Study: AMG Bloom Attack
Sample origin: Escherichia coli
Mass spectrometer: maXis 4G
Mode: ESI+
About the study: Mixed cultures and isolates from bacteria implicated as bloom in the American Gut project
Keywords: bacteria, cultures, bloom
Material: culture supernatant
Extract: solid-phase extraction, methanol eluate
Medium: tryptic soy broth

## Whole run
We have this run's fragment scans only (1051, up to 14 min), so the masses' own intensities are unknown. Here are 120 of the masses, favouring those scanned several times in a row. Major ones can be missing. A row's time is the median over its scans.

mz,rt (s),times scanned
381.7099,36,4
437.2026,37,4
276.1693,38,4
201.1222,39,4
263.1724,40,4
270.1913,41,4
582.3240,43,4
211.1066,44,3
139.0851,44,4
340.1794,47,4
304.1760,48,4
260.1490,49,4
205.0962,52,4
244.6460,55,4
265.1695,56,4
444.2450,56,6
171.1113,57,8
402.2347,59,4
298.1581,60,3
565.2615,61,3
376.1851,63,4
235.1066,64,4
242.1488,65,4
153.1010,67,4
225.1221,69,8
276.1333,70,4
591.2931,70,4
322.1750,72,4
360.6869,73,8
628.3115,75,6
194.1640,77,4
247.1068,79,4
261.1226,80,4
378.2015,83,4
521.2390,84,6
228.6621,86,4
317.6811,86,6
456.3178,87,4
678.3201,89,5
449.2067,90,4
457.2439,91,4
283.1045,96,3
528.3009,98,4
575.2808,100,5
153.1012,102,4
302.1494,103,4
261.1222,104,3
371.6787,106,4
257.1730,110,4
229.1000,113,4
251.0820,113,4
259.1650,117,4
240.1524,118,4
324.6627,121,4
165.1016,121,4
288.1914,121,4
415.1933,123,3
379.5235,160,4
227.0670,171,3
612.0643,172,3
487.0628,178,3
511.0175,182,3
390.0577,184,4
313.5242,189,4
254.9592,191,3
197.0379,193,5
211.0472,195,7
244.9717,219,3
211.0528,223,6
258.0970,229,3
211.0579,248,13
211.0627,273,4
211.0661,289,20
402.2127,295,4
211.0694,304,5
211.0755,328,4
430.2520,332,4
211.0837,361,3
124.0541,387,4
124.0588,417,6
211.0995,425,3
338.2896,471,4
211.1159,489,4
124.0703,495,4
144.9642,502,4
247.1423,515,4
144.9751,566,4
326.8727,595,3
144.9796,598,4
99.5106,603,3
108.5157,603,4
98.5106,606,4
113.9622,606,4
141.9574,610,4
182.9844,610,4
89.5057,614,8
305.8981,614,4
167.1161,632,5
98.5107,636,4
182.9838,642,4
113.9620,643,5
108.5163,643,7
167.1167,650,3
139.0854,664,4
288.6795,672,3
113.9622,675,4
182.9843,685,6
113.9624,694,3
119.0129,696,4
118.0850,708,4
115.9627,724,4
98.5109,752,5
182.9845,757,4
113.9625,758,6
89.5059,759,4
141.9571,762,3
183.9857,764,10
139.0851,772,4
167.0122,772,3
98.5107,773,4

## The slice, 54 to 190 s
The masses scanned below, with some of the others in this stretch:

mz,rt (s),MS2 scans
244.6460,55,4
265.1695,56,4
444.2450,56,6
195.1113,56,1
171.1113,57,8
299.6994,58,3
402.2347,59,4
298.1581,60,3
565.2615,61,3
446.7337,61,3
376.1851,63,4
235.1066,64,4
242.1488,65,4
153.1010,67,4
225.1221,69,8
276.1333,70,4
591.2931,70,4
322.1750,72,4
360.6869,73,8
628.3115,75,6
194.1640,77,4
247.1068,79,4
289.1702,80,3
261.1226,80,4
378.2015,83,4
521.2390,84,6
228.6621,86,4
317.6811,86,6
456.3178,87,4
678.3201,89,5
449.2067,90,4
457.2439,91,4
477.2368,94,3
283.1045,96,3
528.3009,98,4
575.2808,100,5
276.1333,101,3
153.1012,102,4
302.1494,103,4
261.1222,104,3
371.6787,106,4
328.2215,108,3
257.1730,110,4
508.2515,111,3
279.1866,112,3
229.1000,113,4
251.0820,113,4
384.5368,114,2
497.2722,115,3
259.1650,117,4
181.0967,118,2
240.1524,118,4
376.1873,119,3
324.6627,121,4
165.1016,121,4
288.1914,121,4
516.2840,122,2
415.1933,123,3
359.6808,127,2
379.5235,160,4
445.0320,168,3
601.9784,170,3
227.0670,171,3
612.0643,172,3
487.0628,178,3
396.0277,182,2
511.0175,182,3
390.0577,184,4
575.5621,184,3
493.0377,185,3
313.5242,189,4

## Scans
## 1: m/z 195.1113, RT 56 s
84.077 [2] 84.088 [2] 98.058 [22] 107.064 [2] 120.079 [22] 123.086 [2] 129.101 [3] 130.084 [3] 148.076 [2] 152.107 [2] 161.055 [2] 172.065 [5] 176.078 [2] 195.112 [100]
The ion is C10H15N2O2+. A better scan would help confirm this.

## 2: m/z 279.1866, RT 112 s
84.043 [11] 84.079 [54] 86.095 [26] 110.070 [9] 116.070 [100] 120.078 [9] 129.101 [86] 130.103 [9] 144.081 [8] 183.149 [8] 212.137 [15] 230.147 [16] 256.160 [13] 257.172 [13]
By mass alone: 116.070 C5H10NO2+, 86.095 C5H12N+, 84.079 C5H10N+. Possible markers: 86.095 (leucine or isoleucine immonium), 84.079 (lysine or pipecolate immonium). Formula: undetermined. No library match.

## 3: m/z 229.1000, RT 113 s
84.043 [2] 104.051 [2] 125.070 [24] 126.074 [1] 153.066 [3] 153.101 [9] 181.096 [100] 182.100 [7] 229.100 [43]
[M+H]+ of C10H16N2O2S; a weak lead is cyclo(methionylpropyl), CSCCC1NC(=O)C2CCCN2C1=O or something close to it.
Annotated peaks: m/z 125.070 C6H9N2O+; m/z 153.101 C8H13N2O+; m/z 181.096 C9H13N2O2+; m/z 229.100 precursor

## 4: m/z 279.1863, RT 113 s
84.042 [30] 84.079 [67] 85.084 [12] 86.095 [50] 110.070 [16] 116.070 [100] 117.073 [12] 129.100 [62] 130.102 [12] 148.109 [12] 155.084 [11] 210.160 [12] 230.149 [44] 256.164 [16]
By mass alone: 116.070 C5H10NO2+, 86.095 C5H12N+, 84.079 C5H10N+. Possible markers: 86.095 (leucine or isoleucine immonium), 84.079 (lysine or pipecolate immonium). Formula: undetermined. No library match.

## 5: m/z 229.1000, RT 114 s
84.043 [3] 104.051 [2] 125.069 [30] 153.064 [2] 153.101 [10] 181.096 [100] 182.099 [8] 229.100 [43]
[M+H]+ of C10H16N2O2S; a weak lead is cyclo(methionylpropyl), CSCCC1NC(=O)C2CCCN2C1=O or something close to it.
Annotated peaks: m/z 125.069 C6H9N2O+; m/z 153.101 C8H13N2O+; m/z 181.096 C9H13N2O2+; m/z 229.100 precursor

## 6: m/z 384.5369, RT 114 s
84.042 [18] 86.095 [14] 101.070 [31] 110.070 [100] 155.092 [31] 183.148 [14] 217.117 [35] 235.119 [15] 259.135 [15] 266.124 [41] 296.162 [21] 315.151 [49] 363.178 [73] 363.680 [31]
By mass alone: 101.070 C4H9N2O+, 86.095 C5H12N+. Formula: undetermined. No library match.

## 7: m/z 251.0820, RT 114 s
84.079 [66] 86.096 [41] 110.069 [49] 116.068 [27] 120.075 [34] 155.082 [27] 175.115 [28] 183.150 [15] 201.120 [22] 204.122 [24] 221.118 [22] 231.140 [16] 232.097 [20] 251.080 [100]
Comes out with scan 3, and the two masses fit one molecule, C10H16N2O2S, as [M+H]+ there and [M+Na]+ here. The ion is then C10H16N2NaO2S+.

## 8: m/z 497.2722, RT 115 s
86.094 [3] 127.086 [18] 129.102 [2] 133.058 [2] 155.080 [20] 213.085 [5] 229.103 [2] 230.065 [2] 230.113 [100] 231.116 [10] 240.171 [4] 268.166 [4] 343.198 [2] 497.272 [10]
[M+H]+ of C22H36N6O7; a weak lead is CCC(C)C(NC(=O)C1CCCN1C(=O)CN)C(=O)N1CCCC1C(=O)NC(CC(N)=O)C(=O)O or something close to it. Likely class: Polypeptides.
Annotated peaks: m/z 127.086 C6H11N2O+; m/z 230.113 C9H16N3O4+; m/z 240.171 C12H22N3O2+; m/z 268.166 C13H22N3O3+; m/z 497.272 precursor

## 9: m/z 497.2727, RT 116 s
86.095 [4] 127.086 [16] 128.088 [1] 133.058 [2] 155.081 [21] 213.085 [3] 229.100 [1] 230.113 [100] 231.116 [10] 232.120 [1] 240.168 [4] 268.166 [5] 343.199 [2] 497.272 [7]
[M+H]+ of C22H36N6O7; a weak lead is CCC(C)C(NC(=O)C1CCCN1C(=O)CN)C(=O)N1CCCC1C(=O)NC(CC(N)=O)C(=O)O or something close to it. Likely class: Polypeptides.
Annotated peaks: m/z 86.095 C5H12N+; m/z 127.086 C6H11N2O+; m/z 155.081 C7H11N2O2+; m/z 230.113 C9H16N3O4+; m/z 268.166 C13H22N3O3+; m/z 497.272 precursor

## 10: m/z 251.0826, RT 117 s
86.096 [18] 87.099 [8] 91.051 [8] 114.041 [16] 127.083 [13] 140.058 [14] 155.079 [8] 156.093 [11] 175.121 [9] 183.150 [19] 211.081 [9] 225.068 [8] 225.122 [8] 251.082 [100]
Comes out with scan 3, and together they fit one molecule, C10H16N2O2S, as [M+H]+ there and [M+Na]+ here. So this ion is probably C10H16N2NaO2S+.

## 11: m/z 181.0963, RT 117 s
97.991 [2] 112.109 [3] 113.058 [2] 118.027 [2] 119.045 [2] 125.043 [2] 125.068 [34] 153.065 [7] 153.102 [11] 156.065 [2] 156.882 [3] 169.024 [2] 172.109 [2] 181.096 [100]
Best ion formula, uncertain: C9H13N2O2+. A better scan would help confirm this.

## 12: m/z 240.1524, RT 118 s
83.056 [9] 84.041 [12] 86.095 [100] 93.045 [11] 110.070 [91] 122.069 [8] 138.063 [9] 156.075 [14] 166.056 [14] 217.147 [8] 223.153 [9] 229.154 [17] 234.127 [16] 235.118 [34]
By mass alone: 86.095 C5H12N+. Possible markers: 86.095 (leucine or isoleucine immonium). Formula: undetermined. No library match.

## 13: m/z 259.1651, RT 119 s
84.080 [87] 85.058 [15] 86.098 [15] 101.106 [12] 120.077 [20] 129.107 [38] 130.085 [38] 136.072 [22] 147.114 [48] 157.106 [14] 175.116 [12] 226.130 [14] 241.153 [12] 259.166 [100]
Ion C12H23N2O4+, likely [M+H]+ of C12H22N2O4; structure open. Likely class: Carboxylic acids and derivatives.
Annotated peaks: m/z 84.080 C5H10N+; m/z 101.106 C5H13N2+; m/z 130.085 C6H12NO2+; m/z 147.114 C6H15N2O2+; m/z 241.153 C12H21N2O3+; m/z 259.166 precursor
Chance of each structure for C12H22N2O4 [M+H]+: 14% N6-Cyclopentyloxycarbon-yl-lysine (Cyc), NC(CCCCNC(=O)OC1CCCC1)C(=O)O; 86% not listed

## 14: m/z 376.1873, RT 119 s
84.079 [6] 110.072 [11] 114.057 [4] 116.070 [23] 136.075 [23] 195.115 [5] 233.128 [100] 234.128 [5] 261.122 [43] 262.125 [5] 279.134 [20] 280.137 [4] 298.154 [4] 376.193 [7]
[M+H]+ of C19H25N3O5; a weak lead is Pro-Tyr-Pro, O=C(NC(Cc1ccc(O)cc1)C(=O)N1CCCC1C(=O)O)C1CCCN1 or something close to it.
Annotated peaks: m/z 84.079 C5H10N+; m/z 110.072 C5H8N3+; m/z 116.070 C5H10NO2+; m/z 136.075 C8H10NO+; m/z 195.115 C15H15+; m/z 233.128 C13H17N2O2+; m/z 261.122 C14H17N2O3+; m/z 279.134 C14H19N2O4+; m/z 298.154 C17H20N3O2+

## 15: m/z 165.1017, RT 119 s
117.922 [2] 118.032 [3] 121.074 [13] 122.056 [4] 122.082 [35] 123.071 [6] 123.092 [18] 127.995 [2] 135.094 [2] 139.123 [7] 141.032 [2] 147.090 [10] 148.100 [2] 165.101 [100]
Ion C9H13N2O+, likely [M+H]+ of C9H12N2O; structure open. Likely class: Diazines. A better scan would help confirm this.
Annotated peaks: m/z 123.092 C7H11N2+; m/z 147.090 C9H11N2+; m/z 165.101 precursor

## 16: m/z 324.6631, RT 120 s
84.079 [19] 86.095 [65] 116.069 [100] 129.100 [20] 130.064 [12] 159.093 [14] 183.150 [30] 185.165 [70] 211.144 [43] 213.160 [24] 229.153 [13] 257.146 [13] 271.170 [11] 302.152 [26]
By mass alone: 116.069 C5H10NO2+, 86.095 C5H12N+, 84.079 C5H10N+. Possible markers: 86.095 (leucine or isoleucine immonium), 84.079 (lysine or pipecolate immonium). Formula: undetermined. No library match.

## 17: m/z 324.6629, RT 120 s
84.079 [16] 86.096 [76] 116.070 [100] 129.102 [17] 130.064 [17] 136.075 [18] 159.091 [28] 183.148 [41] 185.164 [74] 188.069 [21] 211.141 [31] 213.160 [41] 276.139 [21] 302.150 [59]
By mass alone: 116.070 C5H10NO2+, 86.096 C5H12N+, 84.079 C5H10N+. Possible markers: 86.096 (leucine or isoleucine immonium), 84.079 (lysine or pipecolate immonium). Formula: undetermined. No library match.

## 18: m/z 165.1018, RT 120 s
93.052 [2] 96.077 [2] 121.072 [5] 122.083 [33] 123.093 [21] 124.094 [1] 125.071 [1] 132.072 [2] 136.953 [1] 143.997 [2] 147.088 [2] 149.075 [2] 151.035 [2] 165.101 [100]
Ion C9H13N2O+, likely [M+H]+ of C9H12N2O; structure open. Likely class: Diazines. A better scan would help confirm this.
Annotated peaks: m/z 125.071 C6H9N2O+; m/z 165.101 precursor

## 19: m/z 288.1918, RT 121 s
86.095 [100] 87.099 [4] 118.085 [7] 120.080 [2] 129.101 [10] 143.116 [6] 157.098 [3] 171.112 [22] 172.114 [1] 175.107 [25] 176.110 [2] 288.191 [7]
[M+H]+ of C13H25N3O4; a weak lead is Ile-Gly-Val, CCC(C)C(N)C(=O)NCC(=O)NC(C(=O)O)C(C)C or something close to it. Likely class: Polypeptides.
Annotated peaks: m/z 86.095 C5H12N+; m/z 118.085 C5H12NO2+; m/z 129.101 C6H13N2O+; m/z 143.116 C7H15N2O+; m/z 171.112 C8H15N2O2+; m/z 175.107 C7H15N2O3+; m/z 288.191 precursor

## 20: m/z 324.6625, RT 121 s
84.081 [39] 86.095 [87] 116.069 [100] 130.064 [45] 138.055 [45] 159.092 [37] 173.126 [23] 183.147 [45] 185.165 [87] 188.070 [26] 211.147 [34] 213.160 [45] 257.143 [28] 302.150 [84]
By mass alone: 116.069 C5H10NO2+, 84.081 C5H10N+. Possible markers: 84.081 (lysine or pipecolate immonium). Formula: undetermined. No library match.

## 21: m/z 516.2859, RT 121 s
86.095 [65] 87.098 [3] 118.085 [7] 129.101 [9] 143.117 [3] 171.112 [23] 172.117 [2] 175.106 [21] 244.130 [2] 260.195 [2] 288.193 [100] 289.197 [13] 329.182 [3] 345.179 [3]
By mass alone: 118.085 C5H12NO2+, 86.095 C5H12N+. Possible markers: 86.095 (leucine or isoleucine immonium). Formula: undetermined. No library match.

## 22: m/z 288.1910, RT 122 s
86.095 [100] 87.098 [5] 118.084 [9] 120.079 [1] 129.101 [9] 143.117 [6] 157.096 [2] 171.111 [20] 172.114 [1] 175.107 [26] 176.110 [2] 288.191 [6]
[M+H]+ of C13H25N3O4; a weak lead is Ile-Gly-Val, CCC(C)C(N)C(=O)NCC(=O)NC(C(=O)O)C(C)C or something close to it. Likely class: Polypeptides.
Annotated peaks: m/z 86.095 C5H12N+; m/z 118.084 C5H12NO2+; m/z 129.101 C6H13N2O+; m/z 143.117 C7H15N2O+; m/z 171.111 C8H15N2O2+; m/z 175.107 C7H15N2O3+; m/z 288.191 precursor

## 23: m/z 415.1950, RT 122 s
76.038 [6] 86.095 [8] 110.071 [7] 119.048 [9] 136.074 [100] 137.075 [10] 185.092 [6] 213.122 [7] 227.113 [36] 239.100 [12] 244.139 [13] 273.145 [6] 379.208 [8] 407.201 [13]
Ion C19H28N4NaO5+, likely [M+Na]+ of C19H28N4O5; structure open. Another ion of the same compound would help confirm this.
Annotated peaks: m/z 76.038 C2H6NO2+; m/z 86.095 C5H12N+; m/z 110.071 C5H8N3+; m/z 119.048 C8H7O+

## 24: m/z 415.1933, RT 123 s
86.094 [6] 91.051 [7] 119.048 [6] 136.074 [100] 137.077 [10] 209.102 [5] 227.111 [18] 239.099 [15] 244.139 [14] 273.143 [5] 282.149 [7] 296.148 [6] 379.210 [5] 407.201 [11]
Best ion formula, uncertain: C19H28N4NaO5+. Another ion of the same compound would help confirm this.
Annotated peaks: m/z 239.099 C9H16N2NaO4+

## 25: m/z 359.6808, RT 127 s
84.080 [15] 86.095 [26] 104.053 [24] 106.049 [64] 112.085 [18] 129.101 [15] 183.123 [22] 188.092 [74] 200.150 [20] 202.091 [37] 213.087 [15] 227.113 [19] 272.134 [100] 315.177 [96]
By mass alone: 106.049 C3H8NO3+, 86.095 C5H12N+, 84.080 C5H10N+. Possible markers: 86.095 (leucine or isoleucine immonium), 84.080 (lysine or pipecolate immonium). Formula: undetermined. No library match.

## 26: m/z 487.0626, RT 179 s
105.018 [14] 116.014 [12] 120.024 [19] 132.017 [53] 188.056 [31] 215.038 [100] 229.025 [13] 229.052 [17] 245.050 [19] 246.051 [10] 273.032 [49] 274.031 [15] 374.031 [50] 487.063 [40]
By mass alone: 105.018 C3H5O4+. Tentative formulas, best first: C21H15N2O12+ 0.12. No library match.

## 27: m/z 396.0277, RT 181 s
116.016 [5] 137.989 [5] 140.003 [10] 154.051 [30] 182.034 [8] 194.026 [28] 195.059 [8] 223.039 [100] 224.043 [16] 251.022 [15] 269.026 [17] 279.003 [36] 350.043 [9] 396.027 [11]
Tentative formulas, best first: C15H11FN3O7S+ 0.09. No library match.

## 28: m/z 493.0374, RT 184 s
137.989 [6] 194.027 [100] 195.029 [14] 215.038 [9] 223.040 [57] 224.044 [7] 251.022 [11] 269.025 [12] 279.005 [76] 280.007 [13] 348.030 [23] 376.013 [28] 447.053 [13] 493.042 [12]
Tentative formulas, best first: C16H17N2O14S+ 0.09. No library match.

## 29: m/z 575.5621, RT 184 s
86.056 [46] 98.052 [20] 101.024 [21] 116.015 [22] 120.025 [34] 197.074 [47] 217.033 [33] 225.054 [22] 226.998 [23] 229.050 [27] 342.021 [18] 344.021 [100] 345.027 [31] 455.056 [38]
Formula: undetermined. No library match.

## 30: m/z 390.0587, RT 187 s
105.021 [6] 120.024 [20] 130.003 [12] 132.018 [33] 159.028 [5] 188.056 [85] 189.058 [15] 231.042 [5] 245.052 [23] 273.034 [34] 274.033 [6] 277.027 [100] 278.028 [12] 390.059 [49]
Tentative formulas, best first: C17H16N3O4S2+ 0.49; C13H16N3O9S+ 0.13. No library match.

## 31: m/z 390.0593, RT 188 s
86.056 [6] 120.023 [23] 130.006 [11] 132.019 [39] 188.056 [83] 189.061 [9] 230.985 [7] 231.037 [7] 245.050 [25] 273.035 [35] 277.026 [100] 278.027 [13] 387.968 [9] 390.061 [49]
Tentative formulas, best first: C13H16N3O9S+ 0.20; C17H16N3O4S2+ 0.20. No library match.

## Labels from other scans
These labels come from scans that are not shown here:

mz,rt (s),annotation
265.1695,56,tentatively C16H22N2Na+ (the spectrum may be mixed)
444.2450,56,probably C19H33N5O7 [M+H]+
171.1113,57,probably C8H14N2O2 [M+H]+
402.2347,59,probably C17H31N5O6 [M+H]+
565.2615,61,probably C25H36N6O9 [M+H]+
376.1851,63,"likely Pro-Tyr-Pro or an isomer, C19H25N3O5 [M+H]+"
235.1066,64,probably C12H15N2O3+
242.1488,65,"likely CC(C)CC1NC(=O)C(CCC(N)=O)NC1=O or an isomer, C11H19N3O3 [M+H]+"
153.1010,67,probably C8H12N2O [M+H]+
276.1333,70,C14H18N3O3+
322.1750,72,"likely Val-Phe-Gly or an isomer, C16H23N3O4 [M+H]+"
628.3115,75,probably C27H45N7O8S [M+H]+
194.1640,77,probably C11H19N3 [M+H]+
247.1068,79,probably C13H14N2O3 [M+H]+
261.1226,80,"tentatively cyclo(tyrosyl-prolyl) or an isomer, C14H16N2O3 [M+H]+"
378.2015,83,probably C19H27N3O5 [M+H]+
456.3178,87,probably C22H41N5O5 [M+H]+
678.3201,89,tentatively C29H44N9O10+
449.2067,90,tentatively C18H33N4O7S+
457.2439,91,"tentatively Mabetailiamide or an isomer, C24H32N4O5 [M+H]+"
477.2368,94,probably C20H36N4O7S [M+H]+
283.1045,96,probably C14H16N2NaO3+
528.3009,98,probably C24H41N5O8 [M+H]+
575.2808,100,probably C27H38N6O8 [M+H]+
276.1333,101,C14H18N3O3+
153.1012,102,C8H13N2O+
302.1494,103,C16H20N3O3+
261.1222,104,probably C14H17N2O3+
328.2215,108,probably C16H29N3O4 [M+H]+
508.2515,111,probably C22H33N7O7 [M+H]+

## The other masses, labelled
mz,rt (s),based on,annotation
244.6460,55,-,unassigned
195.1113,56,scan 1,probably C10H15N2O2+
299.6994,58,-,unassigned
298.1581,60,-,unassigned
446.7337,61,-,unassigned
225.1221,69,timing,probably [M+H-NH3]+ of the molecule that gives 242.1488 (likely CC(C)CC1NC(=O)C(CCC(N)=O)NC1=O or an isomer)
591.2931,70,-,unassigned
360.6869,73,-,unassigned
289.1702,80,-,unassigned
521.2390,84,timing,probably [2M+H]+ of the molecule that gives 261.1226 (tentatively cyclo(tyrosyl-prolyl) or an isomer)
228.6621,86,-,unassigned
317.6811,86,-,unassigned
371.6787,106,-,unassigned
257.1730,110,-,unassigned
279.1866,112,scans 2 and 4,unassigned
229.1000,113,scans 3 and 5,"tentatively cyclo(methionylpropyl) or an isomer, C10H16N2O2S [M+H]+"
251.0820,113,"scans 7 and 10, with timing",probably [M+Na]+ of the molecule that gives 229.1000 (tentatively cyclo(methionylpropyl) or an isomer)
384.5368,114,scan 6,unassigned
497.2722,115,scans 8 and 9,"tentatively CCC(C)C(NC(=O)C1CCCN1C(=O)CN)C(=O)N1CCCC1C(=O)NC(CC(N)=O)C(=O)O or an isomer, C22H36N6O7 [M+H]+"
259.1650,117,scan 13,probably C12H22N2O4 [M+H]+
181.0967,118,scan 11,tentatively C9H13N2O2+
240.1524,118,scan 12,unassigned
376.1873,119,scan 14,"tentatively Pro-Tyr-Pro or an isomer, C19H25N3O5 [M+H]+"
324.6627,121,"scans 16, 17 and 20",unassigned
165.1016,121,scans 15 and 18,probably C9H12N2O [M+H]+
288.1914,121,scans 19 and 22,"tentatively Ile-Gly-Val or an isomer, C13H25N3O4 [M+H]+"
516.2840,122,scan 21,unassigned
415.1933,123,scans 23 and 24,probably C19H28N4O5 [M+Na]+
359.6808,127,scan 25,unassigned
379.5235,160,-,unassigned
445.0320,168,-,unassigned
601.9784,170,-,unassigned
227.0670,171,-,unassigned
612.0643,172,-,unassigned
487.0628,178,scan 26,unassigned
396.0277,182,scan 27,unassigned
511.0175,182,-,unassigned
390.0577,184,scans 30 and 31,unassigned
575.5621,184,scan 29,unassigned
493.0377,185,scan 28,unassigned
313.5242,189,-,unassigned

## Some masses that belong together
- At 65 s, 2 masses probably come from one molecule, likely CC(C)CC1NC(=O)C(CCC(N)=O)NC1=O or an isomer (C11H19N3O3): 242.1488 [M+H]+ and 225.1221 [M+H-NH3]+.
- At 80 s, 2 masses probably come from one molecule, tentatively cyclo(tyrosyl-prolyl) or an isomer (C14H16N2O3): 261.1226 [M+H]+ and 521.2390 [2M+H]+.
- At 113 s, 2 masses probably come from one molecule, tentatively cyclo(methionylpropyl) or an isomer (C10H16N2O2S): 229.1000 [M+H]+ and 251.0820 [M+Na]+.